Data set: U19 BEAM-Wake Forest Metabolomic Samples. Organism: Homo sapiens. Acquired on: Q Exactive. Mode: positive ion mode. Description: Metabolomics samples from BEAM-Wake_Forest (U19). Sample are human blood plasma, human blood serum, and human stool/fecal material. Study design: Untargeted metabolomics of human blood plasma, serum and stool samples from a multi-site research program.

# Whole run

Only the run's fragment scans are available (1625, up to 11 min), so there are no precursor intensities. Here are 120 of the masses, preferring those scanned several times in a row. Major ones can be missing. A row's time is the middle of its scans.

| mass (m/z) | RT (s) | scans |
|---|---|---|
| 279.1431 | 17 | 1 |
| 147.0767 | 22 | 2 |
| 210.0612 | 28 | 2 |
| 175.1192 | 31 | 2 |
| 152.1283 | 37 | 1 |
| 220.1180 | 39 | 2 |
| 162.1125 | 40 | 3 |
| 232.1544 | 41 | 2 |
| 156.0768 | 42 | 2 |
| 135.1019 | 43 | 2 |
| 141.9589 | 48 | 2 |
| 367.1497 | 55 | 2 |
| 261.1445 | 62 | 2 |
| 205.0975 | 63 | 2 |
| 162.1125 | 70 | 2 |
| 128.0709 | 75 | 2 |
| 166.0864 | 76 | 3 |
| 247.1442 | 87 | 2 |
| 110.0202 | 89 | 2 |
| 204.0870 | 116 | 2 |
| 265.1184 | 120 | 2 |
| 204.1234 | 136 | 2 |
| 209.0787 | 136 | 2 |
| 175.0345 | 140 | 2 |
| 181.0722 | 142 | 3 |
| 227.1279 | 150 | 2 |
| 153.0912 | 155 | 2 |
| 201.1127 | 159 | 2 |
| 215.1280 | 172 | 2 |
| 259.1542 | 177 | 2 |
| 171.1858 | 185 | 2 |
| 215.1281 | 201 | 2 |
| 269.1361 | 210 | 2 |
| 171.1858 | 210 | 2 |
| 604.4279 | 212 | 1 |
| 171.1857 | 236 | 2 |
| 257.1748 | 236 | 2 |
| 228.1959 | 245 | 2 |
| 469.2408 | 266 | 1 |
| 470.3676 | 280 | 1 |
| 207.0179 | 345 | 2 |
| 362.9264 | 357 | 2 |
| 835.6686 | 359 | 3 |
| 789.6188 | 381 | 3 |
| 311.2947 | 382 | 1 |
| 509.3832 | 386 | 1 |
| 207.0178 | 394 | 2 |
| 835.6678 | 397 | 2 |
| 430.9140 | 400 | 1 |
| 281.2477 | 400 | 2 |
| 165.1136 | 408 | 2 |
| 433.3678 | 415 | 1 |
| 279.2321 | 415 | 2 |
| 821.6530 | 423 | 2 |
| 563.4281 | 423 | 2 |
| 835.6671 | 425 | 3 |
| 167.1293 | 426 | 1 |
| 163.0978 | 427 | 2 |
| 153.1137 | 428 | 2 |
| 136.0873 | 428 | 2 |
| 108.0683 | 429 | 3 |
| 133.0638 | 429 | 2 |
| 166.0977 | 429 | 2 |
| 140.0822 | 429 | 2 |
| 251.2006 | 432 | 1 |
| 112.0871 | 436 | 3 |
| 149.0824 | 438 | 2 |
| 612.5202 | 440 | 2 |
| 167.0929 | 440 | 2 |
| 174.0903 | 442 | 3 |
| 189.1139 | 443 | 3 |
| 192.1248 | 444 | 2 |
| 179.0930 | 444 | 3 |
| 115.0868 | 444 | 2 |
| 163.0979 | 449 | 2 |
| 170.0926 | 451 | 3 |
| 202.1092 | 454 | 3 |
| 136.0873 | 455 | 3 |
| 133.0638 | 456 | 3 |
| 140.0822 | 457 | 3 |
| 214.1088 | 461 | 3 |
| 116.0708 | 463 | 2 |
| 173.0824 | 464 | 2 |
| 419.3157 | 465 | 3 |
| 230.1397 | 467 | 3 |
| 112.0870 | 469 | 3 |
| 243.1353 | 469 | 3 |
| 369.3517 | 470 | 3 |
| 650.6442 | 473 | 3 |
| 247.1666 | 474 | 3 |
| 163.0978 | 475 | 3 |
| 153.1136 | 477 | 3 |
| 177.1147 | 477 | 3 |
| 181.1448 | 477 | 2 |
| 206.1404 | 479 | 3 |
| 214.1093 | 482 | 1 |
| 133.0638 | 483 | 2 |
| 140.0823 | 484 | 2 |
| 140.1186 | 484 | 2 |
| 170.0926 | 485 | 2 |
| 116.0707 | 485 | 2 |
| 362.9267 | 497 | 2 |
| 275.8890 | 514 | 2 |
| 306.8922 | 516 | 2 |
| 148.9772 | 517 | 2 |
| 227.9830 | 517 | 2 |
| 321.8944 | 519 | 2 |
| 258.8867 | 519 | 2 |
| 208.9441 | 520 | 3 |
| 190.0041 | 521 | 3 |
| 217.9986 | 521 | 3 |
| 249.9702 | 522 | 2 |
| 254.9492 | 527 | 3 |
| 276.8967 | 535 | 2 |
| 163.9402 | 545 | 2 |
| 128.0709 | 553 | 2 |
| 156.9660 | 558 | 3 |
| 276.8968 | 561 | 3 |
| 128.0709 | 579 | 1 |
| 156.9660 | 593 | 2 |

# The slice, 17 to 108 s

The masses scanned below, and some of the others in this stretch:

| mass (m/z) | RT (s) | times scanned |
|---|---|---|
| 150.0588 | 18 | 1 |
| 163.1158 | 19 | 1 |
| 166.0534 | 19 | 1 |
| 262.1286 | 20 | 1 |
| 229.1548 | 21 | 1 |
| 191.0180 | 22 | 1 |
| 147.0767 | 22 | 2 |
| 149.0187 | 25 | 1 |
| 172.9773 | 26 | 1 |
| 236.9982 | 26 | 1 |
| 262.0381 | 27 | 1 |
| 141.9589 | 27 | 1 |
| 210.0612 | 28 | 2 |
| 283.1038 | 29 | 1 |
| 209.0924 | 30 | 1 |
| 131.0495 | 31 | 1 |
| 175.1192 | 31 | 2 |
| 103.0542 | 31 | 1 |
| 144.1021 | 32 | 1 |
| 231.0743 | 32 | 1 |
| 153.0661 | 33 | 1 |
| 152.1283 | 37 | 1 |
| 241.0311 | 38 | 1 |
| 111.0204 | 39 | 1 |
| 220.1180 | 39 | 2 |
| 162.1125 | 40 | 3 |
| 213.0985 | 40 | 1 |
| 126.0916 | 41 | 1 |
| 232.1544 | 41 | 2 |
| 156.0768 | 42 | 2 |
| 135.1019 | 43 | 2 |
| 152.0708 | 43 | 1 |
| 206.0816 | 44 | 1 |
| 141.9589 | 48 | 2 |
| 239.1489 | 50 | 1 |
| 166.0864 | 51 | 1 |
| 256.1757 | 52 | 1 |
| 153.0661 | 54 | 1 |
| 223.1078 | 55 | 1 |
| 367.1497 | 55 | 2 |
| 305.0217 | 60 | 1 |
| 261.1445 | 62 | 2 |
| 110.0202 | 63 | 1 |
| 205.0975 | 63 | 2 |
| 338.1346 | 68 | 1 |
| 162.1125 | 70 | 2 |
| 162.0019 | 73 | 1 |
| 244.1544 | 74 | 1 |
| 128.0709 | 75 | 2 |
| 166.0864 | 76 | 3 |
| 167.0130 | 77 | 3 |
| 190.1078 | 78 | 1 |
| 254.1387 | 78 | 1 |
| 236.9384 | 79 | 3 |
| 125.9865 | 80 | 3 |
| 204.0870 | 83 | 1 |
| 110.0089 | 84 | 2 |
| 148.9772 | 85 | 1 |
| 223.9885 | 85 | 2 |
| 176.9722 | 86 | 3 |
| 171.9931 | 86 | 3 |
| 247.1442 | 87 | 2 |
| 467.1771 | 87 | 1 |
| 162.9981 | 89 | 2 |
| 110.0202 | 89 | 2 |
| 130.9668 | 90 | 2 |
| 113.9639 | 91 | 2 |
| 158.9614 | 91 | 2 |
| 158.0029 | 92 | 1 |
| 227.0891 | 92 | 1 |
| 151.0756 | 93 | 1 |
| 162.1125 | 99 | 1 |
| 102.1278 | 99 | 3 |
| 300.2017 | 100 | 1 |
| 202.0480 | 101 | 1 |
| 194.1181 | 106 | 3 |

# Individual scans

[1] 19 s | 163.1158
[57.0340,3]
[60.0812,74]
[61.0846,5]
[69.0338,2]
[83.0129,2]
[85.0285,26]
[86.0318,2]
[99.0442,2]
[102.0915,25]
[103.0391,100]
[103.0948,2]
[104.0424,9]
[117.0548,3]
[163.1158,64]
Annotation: Ion formula C7H16NO3+; adduct and structure open. The selected precursor is its M+1 isotope peak. Confidence 0.98.

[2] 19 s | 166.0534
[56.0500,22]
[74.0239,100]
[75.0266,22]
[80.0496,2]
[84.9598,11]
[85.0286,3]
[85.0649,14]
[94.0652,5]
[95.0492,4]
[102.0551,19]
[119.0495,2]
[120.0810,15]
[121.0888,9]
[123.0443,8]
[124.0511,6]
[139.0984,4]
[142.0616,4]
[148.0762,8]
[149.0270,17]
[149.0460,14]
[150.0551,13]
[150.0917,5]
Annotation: [M+H]+ of C5H11NO3S, probably Methionine sulfoxide, C[S+]([O-])CCC(N)C(=O)O. Confidence 0.72.
Structure candidates for C5H11NO3S [M+H]+, most likely first: Methionine sulfoxide, C[S+]([O-])CCC(N)C(=O)O: 72%; none of these: 28%
Fragment ions: 149.0270: C5H9O3S+ (NH3 lost); 102.0551: C4H8NO2+ (CH4OS lost); 85.0649: C5H9O+ (H3NO2S lost); 74.0239: C2H4NO2+ (C3H8OS lost); 56.0500: C3H6N+

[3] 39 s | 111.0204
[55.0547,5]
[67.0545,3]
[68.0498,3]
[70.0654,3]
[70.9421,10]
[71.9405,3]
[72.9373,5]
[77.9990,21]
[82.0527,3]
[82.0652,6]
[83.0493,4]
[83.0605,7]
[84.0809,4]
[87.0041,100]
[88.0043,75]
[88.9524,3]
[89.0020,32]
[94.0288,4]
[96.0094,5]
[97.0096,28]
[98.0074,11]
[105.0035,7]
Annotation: No confident formula. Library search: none.

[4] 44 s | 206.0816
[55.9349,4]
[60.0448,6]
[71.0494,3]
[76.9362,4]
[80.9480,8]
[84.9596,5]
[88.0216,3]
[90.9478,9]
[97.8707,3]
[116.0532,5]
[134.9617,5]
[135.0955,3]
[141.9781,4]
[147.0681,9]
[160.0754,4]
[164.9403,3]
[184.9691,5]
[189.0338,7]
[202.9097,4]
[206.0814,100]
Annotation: Ion formula C11H12NO3+; adduct and structure open. This scan alone may not settle the call.

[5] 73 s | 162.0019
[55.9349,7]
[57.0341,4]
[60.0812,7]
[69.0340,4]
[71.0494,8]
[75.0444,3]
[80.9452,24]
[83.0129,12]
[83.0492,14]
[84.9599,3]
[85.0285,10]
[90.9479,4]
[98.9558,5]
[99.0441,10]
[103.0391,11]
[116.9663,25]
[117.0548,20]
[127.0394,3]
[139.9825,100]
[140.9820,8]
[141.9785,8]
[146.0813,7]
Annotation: By mass alone: 83.0129 C4H3O2+. No confident formula. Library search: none.

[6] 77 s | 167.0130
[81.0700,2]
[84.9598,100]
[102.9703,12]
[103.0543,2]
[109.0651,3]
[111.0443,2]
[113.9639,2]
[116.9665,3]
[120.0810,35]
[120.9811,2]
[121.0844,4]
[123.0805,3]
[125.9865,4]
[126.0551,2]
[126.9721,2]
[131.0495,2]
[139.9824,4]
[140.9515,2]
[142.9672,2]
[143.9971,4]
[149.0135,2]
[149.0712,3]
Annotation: Reads as calcium adduct ion (CaC5H7N2O2+). Confidence 0.86.

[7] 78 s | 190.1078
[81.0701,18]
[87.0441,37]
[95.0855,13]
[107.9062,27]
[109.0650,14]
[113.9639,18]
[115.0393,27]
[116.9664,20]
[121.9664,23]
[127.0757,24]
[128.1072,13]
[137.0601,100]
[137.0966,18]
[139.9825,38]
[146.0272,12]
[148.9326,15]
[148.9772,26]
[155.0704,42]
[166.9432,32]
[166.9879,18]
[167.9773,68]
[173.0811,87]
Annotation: Likely formula C8H12O4 ([M+NH4]+, ion C8H16NO4+). Confidence 0.85.
Fragment ions: 173.0811: C8H13O4+ (NH3 lost); 155.0704: C8H11O3+ (H2O + NH3 lost); 137.0601: C8H9O2+ (2 H2O + NH3 lost); 127.0757: C7H11O2+ (CH5NO2 lost); 115.0393: C5H7O3+ (C3H9NO lost); 109.0650: C7H9O+; 95.0855: C7H11+ (CH5NO4 lost); 87.0441: C4H7O2+; 81.0701: C6H9+

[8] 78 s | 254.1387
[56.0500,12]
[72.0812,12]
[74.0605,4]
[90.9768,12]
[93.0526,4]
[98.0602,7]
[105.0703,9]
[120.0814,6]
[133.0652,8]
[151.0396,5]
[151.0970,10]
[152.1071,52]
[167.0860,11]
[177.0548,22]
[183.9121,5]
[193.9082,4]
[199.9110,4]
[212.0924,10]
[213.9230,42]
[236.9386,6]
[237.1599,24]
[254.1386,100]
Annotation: Likely formula C13H19NO4 ([M+H]+, ion C13H20NO4+). This scan alone may not settle the call. Confidence 0.71.
Fragment ions: 254.1386: C13H20NO4+ (precursor); 212.0924: C10H14NO4+ (C3H6 lost); 177.0548: C10H9O3+; 152.1071: C9H14NO+; 151.0970: C6H15O4+; 151.0396: C8H7O3+; 133.0652: C9H9O+; 120.0814: C8H10N+; 105.0703: C8H9+; 98.0602: C5H8NO+; 74.0605: C3H8NO+; 72.0812: C4H10N+; 56.0500: C3H6N+

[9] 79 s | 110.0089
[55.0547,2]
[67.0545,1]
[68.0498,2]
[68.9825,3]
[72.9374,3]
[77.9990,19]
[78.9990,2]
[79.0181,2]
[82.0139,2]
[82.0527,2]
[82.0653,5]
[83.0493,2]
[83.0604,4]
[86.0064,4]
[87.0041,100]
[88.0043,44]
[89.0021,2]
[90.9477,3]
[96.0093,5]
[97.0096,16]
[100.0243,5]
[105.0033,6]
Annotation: Reads as magnesium adduct ion (MgC3H4NO2+). Confidence 0.94.

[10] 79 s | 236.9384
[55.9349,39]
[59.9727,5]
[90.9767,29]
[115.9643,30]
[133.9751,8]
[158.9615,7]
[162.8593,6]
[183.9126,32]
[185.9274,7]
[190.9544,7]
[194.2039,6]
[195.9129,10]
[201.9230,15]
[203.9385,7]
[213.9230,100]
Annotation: Reads as inorganic or metal-containing ion. Confidence 0.80.

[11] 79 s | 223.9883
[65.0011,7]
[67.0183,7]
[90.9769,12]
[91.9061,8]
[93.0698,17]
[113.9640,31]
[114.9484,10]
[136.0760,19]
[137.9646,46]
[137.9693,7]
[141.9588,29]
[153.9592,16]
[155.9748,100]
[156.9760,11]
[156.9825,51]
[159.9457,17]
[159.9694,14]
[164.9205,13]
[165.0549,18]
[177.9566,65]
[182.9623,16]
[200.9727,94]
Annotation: Reads as inorganic or metal-containing ion. Confidence 0.80.

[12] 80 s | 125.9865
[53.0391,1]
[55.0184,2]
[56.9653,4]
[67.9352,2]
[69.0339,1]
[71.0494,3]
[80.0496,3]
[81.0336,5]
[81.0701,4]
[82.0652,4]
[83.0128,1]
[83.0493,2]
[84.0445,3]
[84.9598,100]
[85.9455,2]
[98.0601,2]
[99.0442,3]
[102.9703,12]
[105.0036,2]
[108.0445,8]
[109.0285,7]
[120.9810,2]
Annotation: Reads as calcium adduct ion (CaC3H4NO2+). Confidence 0.65.

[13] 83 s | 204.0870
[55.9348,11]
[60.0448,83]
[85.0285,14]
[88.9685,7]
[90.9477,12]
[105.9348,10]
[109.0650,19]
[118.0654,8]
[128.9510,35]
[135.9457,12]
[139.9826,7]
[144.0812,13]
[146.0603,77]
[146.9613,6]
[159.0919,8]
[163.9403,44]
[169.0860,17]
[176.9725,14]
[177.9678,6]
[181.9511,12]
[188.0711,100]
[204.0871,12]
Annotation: Best ion formula, uncertain: C8H14NO5+. The call may need more than this one scan. Some main peaks are unassigned, so the spectrum may be mixed.

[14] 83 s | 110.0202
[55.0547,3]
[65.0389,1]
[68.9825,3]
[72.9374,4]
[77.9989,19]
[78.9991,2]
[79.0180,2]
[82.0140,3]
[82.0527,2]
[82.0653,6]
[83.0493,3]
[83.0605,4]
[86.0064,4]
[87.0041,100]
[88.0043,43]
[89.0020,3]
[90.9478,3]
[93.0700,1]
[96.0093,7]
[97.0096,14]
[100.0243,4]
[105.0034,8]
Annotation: Reads as inorganic or metal-containing ion. Confidence 0.91.

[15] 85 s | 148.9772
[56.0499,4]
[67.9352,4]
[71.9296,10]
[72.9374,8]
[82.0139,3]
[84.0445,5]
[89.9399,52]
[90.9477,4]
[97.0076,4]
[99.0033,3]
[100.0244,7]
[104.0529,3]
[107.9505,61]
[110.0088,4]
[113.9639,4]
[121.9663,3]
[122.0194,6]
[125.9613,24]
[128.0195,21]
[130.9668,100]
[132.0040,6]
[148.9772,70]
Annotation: Reads as inorganic or metal-containing ion. Confidence 0.80.

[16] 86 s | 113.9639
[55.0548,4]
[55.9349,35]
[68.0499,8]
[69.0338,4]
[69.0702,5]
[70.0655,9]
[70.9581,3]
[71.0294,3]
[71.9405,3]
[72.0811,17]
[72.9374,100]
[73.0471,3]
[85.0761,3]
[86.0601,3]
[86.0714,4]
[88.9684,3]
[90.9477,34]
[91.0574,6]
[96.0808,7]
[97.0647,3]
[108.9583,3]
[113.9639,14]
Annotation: Reads as iron adduct ion (FeC2H4NO+). Confidence 0.97.

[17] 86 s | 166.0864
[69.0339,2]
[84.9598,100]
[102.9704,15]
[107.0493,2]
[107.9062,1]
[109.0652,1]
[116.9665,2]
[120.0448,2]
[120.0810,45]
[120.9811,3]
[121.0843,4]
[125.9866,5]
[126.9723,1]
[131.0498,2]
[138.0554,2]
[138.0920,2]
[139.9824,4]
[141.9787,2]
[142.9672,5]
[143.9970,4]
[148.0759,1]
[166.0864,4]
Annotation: Ion formula C9H12NO2+; adduct and structure open. Some main peaks are unassigned, so the spectrum may be mixed.

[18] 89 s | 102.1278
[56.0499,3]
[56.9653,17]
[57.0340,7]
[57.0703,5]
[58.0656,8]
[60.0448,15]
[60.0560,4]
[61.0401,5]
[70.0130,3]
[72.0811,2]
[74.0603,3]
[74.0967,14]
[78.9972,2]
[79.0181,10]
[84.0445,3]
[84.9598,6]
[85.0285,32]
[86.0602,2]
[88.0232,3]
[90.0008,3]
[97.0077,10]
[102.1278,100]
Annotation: Likely formula C6H15N ([M+H]+, ion C6H16N+).

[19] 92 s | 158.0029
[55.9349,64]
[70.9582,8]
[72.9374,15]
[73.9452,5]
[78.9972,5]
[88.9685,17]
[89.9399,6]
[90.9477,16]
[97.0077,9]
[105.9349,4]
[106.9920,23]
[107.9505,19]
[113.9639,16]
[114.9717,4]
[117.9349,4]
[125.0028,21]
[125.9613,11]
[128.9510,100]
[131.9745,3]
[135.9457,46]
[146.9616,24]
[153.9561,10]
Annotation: Reads as inorganic or metal-containing ion. Confidence 0.80.

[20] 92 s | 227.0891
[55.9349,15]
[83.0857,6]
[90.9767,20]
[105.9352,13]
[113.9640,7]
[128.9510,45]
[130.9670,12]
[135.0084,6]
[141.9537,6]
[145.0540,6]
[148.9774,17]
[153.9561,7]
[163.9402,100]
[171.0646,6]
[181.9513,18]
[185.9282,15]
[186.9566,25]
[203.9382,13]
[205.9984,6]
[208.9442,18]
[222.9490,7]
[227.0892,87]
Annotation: Reads as inorganic or metal-containing ion. Confidence 0.80.

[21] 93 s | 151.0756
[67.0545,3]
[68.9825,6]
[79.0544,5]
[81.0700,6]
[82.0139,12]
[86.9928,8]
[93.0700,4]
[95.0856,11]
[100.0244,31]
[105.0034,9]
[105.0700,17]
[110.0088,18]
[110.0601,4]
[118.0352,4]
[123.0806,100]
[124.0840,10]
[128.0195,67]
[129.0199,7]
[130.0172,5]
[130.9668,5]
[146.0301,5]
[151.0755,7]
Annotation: Ion formula C9H11O2+; adduct and structure open. Some main peaks are unassigned, so the spectrum may be mixed.

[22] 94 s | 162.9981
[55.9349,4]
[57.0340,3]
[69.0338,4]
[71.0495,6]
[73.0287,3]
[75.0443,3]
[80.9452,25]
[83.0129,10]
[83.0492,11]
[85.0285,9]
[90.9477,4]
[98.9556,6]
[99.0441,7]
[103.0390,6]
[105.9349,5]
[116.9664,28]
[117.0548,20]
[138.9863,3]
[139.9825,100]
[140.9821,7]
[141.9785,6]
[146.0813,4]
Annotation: Reads as inorganic or metal-containing ion. This scan alone may not settle the call. Confidence 0.78.

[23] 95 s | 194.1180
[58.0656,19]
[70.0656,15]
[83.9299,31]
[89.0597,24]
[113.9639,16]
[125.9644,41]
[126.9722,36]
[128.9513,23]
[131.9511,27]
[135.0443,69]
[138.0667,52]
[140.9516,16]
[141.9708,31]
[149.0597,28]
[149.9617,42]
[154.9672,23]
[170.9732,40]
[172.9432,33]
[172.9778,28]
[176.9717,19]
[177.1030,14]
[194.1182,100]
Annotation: Ion formula C11H16NO2+; adduct and structure open. This scan alone may not settle the call. Some main peaks are unassigned, so the spectrum may be mixed.

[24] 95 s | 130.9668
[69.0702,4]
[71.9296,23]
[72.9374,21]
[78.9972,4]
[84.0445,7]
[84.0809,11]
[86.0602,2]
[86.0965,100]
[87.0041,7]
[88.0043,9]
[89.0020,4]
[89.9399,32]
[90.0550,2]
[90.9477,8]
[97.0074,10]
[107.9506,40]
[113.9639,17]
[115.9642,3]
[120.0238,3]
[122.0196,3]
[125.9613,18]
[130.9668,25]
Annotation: Reads as iron adduct ion (FeC2H5NO2+). Confidence 0.97.

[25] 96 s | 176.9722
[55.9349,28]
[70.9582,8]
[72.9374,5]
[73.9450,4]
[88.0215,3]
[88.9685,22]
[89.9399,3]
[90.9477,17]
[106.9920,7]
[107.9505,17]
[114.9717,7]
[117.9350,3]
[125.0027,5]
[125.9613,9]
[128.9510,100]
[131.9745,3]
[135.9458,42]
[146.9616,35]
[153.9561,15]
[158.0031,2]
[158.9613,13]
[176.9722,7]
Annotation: Reads as inorganic or metal-containing ion. Confidence 0.80.

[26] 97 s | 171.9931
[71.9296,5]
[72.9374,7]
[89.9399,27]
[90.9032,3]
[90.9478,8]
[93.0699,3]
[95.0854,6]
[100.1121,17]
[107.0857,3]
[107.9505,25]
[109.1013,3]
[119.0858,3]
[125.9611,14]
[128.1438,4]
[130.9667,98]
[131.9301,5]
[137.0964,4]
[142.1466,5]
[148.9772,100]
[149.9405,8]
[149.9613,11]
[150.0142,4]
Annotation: Reads as inorganic or metal-containing ion. Confidence 0.80.

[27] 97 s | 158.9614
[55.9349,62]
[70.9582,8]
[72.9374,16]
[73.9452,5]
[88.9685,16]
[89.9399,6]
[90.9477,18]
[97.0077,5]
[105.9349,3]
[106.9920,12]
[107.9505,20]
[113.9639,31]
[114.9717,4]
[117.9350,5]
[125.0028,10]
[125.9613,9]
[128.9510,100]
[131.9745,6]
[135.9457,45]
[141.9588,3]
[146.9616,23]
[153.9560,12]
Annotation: Reads as salt cluster ion. Confidence 0.80.

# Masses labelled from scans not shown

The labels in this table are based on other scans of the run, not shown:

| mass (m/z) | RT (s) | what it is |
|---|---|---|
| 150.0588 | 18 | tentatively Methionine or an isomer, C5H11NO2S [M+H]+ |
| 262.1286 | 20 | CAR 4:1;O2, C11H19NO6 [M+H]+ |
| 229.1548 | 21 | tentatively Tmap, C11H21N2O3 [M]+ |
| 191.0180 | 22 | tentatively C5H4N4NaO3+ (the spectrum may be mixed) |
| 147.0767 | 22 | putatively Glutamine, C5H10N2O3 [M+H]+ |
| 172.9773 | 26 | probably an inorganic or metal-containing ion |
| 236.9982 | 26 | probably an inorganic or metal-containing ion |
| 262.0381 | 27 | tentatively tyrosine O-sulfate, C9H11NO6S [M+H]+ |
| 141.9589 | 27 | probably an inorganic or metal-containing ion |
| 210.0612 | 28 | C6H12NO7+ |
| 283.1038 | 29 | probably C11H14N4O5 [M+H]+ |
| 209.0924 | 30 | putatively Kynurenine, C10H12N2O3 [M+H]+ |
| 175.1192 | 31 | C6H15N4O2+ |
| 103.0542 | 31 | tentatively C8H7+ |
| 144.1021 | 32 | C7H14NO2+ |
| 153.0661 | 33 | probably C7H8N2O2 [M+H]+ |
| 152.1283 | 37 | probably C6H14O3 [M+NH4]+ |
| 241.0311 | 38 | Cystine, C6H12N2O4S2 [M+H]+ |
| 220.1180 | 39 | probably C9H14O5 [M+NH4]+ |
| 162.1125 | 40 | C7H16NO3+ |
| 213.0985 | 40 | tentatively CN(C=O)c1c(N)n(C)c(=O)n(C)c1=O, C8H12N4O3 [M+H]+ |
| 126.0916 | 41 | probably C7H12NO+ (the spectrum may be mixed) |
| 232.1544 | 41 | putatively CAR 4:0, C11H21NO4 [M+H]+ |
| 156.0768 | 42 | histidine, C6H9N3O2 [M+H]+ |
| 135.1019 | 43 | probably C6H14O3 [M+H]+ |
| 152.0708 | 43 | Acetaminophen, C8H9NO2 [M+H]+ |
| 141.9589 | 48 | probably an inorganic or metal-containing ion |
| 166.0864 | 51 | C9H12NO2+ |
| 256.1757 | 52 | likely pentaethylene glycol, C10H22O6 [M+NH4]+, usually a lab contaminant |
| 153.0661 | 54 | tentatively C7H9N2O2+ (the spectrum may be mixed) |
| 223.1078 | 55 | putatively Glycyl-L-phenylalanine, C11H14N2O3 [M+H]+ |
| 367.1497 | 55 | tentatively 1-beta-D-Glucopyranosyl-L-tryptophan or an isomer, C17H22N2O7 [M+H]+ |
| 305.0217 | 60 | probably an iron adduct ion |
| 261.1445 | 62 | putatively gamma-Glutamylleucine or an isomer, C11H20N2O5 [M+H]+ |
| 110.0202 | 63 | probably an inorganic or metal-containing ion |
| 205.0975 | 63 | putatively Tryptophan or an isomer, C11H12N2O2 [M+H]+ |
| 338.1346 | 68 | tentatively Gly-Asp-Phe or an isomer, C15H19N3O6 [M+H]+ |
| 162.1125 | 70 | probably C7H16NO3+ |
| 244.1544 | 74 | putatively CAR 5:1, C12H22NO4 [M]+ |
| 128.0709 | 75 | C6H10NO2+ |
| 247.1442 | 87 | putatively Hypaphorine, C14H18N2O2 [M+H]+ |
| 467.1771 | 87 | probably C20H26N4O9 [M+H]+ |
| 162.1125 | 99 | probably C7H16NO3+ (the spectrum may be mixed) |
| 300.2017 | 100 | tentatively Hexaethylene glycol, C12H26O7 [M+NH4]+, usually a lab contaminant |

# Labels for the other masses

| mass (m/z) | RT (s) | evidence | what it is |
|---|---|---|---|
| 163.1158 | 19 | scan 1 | perhaps an isotope peak of C7H16NO3+ |
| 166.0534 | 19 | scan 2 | likely Methionine sulfoxide, C5H11NO3S [M+H]+ |
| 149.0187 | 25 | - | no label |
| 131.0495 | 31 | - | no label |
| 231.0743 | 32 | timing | probably [M+Na]+ of the molecule that gives 209.0924 (putatively Kynurenine) |
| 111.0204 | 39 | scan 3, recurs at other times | no label (perhaps background, or a peak's tail) |
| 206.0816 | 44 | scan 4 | probably C11H12NO3+ |
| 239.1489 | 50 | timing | probably [M+H]+ of the molecule that gives 256.1757 (likely pentaethylene glycol), usually a lab contaminant |
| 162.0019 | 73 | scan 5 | no label |
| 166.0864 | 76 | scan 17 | probably C9H12NO2+ (the spectrum may be mixed) |
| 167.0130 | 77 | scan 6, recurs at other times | probably a calcium adduct ion (perhaps background, or a peak's tail) |
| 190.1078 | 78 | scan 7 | probably C8H12O4 [M+NH4]+ |
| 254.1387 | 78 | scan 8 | probably C13H19NO4 [M+H]+ |
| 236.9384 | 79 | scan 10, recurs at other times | probably an inorganic or metal-containing ion (perhaps background, or a peak's tail) |
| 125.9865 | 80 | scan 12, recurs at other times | probably a calcium adduct ion (perhaps background, or a peak's tail) |
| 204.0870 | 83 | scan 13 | tentatively C8H14NO5+ (the spectrum may be mixed) |
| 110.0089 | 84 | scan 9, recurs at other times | probably a magnesium adduct ion (perhaps background, or a peak's tail) |
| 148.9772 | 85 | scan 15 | probably an inorganic or metal-containing ion |
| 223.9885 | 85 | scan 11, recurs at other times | probably an inorganic or metal-containing ion (perhaps background, or a peak's tail) |
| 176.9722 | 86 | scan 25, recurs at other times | probably an inorganic or metal-containing ion (perhaps background, or a peak's tail) |
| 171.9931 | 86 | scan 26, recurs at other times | probably an inorganic or metal-containing ion (perhaps background, or a peak's tail) |
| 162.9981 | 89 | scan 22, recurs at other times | probably an inorganic or metal-containing ion (perhaps background, or a peak's tail) |
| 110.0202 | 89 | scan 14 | probably an inorganic or metal-containing ion |
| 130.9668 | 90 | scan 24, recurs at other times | probably an iron adduct ion (perhaps background, or a peak's tail) |
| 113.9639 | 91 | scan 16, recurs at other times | probably an iron adduct ion (perhaps background, or a peak's tail) |
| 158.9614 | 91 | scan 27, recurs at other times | probably a salt cluster ion (perhaps background, or a peak's tail) |
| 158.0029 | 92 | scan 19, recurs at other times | probably an inorganic or metal-containing ion (perhaps background, or a peak's tail) |
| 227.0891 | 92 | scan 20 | probably an inorganic or metal-containing ion |
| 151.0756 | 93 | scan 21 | probably C9H11O2+ (the spectrum may be mixed) |
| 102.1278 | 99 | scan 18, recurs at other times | probably C6H15N [M+H]+ (perhaps background, or a peak's tail) |
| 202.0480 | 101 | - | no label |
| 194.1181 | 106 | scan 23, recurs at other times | probably C11H16NO2+ (the spectrum may be mixed) (perhaps background, or a peak's tail) |

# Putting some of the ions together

- At 30 s, 2 masses probably come from one molecule, putatively Kynurenine (C10H12N2O3): 209.0924 [M+H]+ and 231.0743 [M+Na]+.
- At 52 s, 2 masses probably come from one molecule, likely pentaethylene glycol (C10H22O6), usually a lab contaminant: 256.1757 [M+NH4]+ and 239.1489 [M+H]+.